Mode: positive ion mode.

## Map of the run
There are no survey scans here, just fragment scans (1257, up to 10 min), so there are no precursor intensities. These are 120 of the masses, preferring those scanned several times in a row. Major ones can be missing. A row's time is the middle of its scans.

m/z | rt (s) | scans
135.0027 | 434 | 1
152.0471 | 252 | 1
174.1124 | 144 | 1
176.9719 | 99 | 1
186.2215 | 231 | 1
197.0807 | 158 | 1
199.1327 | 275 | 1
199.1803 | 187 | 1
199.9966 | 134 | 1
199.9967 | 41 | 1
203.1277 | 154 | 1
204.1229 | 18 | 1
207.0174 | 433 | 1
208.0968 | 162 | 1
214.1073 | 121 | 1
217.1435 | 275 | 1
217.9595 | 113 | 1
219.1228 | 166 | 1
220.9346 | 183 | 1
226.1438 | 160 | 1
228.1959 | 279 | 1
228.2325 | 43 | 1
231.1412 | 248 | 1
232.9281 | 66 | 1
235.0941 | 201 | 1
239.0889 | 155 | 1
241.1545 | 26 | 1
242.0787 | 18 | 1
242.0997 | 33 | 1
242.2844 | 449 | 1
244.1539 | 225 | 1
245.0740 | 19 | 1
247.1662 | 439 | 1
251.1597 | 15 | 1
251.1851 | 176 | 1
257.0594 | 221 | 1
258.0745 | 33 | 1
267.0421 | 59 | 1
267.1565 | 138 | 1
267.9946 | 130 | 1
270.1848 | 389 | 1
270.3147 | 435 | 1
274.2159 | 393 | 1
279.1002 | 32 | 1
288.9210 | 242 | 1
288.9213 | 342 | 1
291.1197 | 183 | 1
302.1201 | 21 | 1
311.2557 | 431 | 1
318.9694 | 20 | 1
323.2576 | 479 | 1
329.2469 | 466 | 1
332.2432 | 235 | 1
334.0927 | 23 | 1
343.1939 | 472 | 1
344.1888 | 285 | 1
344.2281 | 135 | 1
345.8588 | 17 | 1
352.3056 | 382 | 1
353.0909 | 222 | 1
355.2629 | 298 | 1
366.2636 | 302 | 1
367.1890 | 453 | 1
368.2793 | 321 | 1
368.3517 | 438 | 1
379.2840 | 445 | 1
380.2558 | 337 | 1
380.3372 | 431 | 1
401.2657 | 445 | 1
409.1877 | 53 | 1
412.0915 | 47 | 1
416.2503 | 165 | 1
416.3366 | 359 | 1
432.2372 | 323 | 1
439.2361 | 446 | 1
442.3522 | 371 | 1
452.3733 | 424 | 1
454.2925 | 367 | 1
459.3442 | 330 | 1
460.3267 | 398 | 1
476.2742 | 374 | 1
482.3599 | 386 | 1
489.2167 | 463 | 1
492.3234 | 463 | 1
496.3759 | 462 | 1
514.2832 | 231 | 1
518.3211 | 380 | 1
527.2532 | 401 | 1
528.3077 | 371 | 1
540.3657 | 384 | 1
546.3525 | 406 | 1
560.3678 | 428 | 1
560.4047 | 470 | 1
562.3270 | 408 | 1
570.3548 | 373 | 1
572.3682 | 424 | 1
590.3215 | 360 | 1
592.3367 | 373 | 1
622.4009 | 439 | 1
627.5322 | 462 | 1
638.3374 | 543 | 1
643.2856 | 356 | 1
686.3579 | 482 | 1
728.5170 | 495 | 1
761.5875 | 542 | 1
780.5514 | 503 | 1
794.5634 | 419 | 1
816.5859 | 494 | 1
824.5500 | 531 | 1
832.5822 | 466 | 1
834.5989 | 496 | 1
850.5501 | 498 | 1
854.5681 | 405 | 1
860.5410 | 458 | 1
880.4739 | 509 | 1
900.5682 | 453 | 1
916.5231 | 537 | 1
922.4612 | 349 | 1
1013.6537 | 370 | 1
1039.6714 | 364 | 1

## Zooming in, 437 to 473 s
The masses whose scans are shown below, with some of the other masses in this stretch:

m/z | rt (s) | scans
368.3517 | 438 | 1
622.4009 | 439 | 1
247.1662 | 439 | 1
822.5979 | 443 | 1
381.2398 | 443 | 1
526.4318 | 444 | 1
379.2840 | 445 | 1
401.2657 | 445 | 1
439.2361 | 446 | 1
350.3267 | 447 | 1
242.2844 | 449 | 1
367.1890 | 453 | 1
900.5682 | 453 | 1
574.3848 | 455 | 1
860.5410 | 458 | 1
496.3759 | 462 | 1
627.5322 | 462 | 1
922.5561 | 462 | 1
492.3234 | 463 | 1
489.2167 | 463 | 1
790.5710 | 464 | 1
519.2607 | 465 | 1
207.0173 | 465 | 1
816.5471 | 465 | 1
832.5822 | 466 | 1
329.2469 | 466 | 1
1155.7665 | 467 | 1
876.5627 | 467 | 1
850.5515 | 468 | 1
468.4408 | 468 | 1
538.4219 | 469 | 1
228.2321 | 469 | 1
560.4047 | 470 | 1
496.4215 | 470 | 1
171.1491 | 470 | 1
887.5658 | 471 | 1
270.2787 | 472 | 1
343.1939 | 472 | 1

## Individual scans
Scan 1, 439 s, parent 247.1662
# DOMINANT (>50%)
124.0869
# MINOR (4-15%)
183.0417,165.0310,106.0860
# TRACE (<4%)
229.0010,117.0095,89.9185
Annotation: Best ion formula, uncertain: C12H19N6+. This scan alone may not settle the call. Estimated probability 0.89.
Assigned peaks: 124.0869 C6H10N3+

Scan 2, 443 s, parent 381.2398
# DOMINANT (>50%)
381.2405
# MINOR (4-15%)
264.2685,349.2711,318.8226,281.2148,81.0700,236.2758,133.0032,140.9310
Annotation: Best ion formula, uncertain: C23H34NaO3+. This ion alone may not settle the call.

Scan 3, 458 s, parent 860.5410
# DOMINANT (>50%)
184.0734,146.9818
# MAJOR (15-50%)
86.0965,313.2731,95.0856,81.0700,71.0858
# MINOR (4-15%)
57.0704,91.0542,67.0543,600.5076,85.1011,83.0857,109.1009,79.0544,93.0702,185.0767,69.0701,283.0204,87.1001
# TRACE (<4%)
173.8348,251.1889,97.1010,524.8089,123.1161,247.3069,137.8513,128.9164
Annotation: Best ion formula, uncertain: C46H80NNaO10P+. This ion alone may not settle the call. Estimated probability 0.54.
Assigned peaks: 57.0704 C4H9+; 67.0543 C5H7+; 69.0701 C5H9+; 71.0858 C5H11+; 79.0544 C6H7+; 81.0700 C6H9+; 83.0857 C6H11+; 85.1011 C6H13+; 86.0965 C5H12N+; 91.0542 C7H7+; 93.0702 C7H9+; 95.0856 C7H11+; 109.1009 C8H13+; 146.9818 C2H5NaO4P+; 313.2731 C19H37O3+; 600.5076 C33H72NNaO4P+

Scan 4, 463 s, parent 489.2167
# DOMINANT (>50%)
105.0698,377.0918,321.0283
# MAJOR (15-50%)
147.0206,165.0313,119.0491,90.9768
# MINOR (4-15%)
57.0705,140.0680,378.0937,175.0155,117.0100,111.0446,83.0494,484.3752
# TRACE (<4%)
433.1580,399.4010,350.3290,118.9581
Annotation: Best ion formula, uncertain: C23H39O7P2+. This ion alone may not settle the call. Estimated probability 0.52.
Assigned peaks: 57.0705 C4H9+; 83.0494 C5H7O+; 105.0698 C8H9+; 111.0446 C6H7O2+; 119.0491 C8H7O+; 147.0206 C5H8O3P+; 165.0313 C5H10O4P+; 175.0155 C6H8O4P+; 321.0283 C11H15O7P2+; 377.0918 C15H23O7P2+

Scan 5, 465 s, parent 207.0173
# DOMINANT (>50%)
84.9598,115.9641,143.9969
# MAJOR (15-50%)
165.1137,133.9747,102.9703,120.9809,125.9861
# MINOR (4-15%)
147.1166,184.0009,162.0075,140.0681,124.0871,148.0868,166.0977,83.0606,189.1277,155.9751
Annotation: Likely inorganic or metal-containing ion. Estimated probability 0.80.

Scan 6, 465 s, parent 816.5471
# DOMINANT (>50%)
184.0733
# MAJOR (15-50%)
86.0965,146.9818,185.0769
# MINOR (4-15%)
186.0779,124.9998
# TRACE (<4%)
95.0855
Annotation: Best ion formula, uncertain: C45H80NNaO8P+. This ion alone may not settle the call. Estimated probability 0.50.
Assigned peaks: 86.0965 C5H12N+; 146.9818 C2H5NaO4P+

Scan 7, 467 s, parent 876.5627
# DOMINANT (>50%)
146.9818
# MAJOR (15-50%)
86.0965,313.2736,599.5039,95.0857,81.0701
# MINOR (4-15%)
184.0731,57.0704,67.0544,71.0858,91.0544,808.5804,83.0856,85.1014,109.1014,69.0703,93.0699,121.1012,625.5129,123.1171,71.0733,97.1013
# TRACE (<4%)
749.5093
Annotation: By mass alone: 123.1171 C9H15+, 121.1012 C9H13+, 109.1014 C8H13+, 97.1013 C7H13+, 95.0857 C7H11+, 93.0699 C7H9+, 91.0544 C7H7+, 86.0965 C5H12N+, 85.1014 C6H13+, 83.0856 C6H11+, 81.0701 C6H9+, 71.0858 C5H11+, 69.0703 C5H9+, 67.0544 C5H7+, 57.0704 C4H9+. No confident formula. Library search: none.

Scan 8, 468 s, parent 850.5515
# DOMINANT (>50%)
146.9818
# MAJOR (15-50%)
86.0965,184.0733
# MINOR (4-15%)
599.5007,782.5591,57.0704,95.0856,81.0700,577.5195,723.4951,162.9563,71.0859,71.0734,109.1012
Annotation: By mass alone: 95.0856 C7H11+, 86.0965 C5H12N+, 81.0700 C6H9+, 57.0704 C4H9+. No confident formula. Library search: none.

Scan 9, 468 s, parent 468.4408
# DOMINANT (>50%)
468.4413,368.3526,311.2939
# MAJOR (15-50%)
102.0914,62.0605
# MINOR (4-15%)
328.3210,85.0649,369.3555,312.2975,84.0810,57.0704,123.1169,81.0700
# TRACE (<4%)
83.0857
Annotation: Likely CCCCCCCCCCCCCCCCCC(=O)OCCN1C(C)(C)CC(O)CC1(C)C or a close isomer (C29H57NO3, [M+H]+). Estimated probability 0.71. Likely class: Fatty Acyls.
Assigned peaks: 57.0704 C4H9+; 62.0605 C2H8NO+; 81.0700 C6H9+; 84.0810 C5H10N+; 85.0649 C5H9O+; 102.0914 C5H12NO+; 123.1169 C9H15+; 311.2939 C20H39O2+; 328.3210 C20H42NO2+; 368.3526 C23H46NO2+; 468.4413 C29H58NO3+ precursor

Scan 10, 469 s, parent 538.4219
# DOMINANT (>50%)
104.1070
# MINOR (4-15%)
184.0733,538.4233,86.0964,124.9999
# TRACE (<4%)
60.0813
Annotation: Ion C28H61NO6P+, likely [M+H]+ of C28H60NO6P; structure open. Estimated probability 0.88. Likely class: Glycerophospholipids.
Assigned peaks: 86.0964 C5H12N+; 104.1070 C5H14NO+; 124.9999 C2H6O4P+; 184.0733 C5H15NO4P+; 538.4233 C28H61NO6P+ precursor

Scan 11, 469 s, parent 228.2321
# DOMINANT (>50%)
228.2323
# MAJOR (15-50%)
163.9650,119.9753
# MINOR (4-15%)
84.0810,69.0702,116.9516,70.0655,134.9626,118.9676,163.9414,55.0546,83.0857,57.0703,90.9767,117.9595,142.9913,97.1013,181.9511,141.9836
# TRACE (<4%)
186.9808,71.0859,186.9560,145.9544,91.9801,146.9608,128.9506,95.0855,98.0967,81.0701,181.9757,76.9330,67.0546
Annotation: Best ion formula, uncertain: C14H30NO+. This scan alone may not settle the call.

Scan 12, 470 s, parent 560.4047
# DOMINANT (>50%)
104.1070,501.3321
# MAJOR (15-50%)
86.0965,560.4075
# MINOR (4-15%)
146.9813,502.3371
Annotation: Comes out with scan 10, and together they fit one molecule, C28H60NO6P, as [M+H]+ there and [M+Na]+ here. Probably LPC O-20:0, C28H60NO6P, as [M+Na]+. Estimated probability 0.78.
Assigned peaks: 86.0965 C5H12N+; 104.1070 C5H14NO+; 146.9813 C2H5NaO4P+; 501.3321 C25H51NaO6P+ (C3H9N lost); 560.4075 C28H60NNaO6P+ precursor

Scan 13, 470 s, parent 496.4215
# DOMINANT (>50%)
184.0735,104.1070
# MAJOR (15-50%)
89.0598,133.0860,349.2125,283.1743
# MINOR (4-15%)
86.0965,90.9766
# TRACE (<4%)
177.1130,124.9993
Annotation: By mass alone: 133.0860 C6H13O3+, 104.1070 C5H14NO+, 89.0598 C4H9O2+, 86.0965 C5H12N+. No confident formula. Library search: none.

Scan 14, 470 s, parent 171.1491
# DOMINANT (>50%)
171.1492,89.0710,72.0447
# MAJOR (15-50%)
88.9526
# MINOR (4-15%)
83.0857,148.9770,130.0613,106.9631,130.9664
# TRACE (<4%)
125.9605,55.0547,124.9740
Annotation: Tentatively 3-Cyclohexyl-1,1-dimethylurea, CN(C)C(=O)NC1CCCCC1 (C9H18N2O, [M+H]+). Estimated probability 0.54.
Candidates for C9H18N2O [M+H]+, with the chance of each: 3-Cyclohexyl-1,1-dimethylurea, CN(C)C(=O)NC1CCCCC1, p=0.54; other, p=0.46
Assigned peaks: 72.0447 C3H6NO+ (C6H13N lost); 83.0857 C6H11+ (C3H8N2O lost); 89.0710 C3H9N2O+ (C6H10 lost); 171.1492 C9H19N2O+ precursor

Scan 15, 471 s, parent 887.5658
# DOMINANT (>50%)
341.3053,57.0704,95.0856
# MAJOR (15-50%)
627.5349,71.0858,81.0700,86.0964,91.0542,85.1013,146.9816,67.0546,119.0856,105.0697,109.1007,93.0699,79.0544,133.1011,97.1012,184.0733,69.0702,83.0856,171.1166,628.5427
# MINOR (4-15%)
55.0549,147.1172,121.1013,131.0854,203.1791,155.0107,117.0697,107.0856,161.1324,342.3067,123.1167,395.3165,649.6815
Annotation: By mass alone: 171.1166 C13H15+, 161.1324 C12H17+, 147.1172 C11H15+, 133.1011 C10H13+, 131.0854 C10H11+, 123.1167 C9H15+, 121.1013 C9H13+, 119.0856 C9H11+, 117.0697 C9H9+, 109.1007 C8H13+, 107.0856 C8H11+, 105.0697 C8H9+, 97.1012 C7H13+, 95.0856 C7H11+, 93.0699 C7H9+, 91.0542 C7H7+, 86.0964 C5H12N+, 85.1013 C6H13+, 83.0856 C6H11+, 81.0700 C6H9+, 79.0544 C6H7+, 71.0858 C5H11+, 69.0702 C5H9+, 67.0546 C5H7+, 57.0704 C4H9+. No confident formula. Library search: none.

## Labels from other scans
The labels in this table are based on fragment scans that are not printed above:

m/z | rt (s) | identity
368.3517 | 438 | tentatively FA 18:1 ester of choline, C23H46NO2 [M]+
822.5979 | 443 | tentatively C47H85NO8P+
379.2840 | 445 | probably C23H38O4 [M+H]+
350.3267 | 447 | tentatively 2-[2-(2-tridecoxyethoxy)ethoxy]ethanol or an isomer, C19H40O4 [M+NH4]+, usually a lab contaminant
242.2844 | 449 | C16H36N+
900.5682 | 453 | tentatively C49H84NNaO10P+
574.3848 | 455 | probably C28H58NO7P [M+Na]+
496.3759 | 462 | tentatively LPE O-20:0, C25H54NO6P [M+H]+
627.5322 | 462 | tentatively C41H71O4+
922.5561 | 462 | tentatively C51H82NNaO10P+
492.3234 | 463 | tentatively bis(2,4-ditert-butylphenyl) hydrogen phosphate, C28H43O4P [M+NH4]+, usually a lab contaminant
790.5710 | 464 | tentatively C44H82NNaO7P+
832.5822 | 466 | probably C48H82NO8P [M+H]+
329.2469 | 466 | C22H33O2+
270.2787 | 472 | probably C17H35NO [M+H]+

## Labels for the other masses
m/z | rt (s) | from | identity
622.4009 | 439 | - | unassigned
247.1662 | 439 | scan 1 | tentatively C12H19N6+
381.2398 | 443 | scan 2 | tentatively C23H34NaO3+
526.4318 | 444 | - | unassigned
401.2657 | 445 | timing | probably [M+Na]+ of the molecule that gives 379.2840 (C23H38O4)
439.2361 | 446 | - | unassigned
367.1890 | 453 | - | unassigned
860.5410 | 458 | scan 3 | tentatively C46H80NNaO10P+
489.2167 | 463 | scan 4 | tentatively C23H39O7P2+
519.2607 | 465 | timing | probably [M+2Na-H]+ of the molecule that gives 492.3234 (C28H43O4P), usually a lab contaminant
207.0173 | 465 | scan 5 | probably an inorganic or metal-containing ion
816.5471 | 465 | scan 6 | tentatively C45H80NNaO8P+
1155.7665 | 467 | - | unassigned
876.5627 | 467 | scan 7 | unassigned
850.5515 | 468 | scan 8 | unassigned
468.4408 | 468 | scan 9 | likely CCCCCCCCCCCCCCCCCC(=O)OCCN1C(C)(C)CC(O)CC1(C)C or an isomer, C29H57NO3 [M+H]+, usually a lab contaminant
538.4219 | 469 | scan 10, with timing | probably [M+H]+ of the molecule that gives 560.4047 (likely LPC O-20:0)
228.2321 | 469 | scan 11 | tentatively C14H30NO+
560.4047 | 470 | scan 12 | likely LPC O-20:0, C28H60NO6P [M+Na]+
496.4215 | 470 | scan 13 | unassigned
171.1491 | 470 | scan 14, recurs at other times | tentatively 3-Cyclohexyl-1,1-dimethylurea, C9H18N2O [M+H]+ (perhaps background, or a peak's tail)
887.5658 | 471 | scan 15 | unassigned
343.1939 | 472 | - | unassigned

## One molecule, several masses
- At 445 s, 2 masses probably come from one molecule, C23H38O4: 379.2840 [M+H]+ and 401.2657 [M+Na]+.
- At 463 s, 2 masses probably come from one molecule, tentatively bis(2,4-ditert-butylphenyl) hydrogen phosphate (C28H43O4P), usually a lab contaminant: 492.3234 [M+NH4]+ and 519.2607 [M+2Na-H]+.
- At 470 s, 2 masses probably come from one molecule, likely LPC O-20:0 (C28H60NO6P): 560.4047 [M+Na]+ and 538.4219 [M+H]+.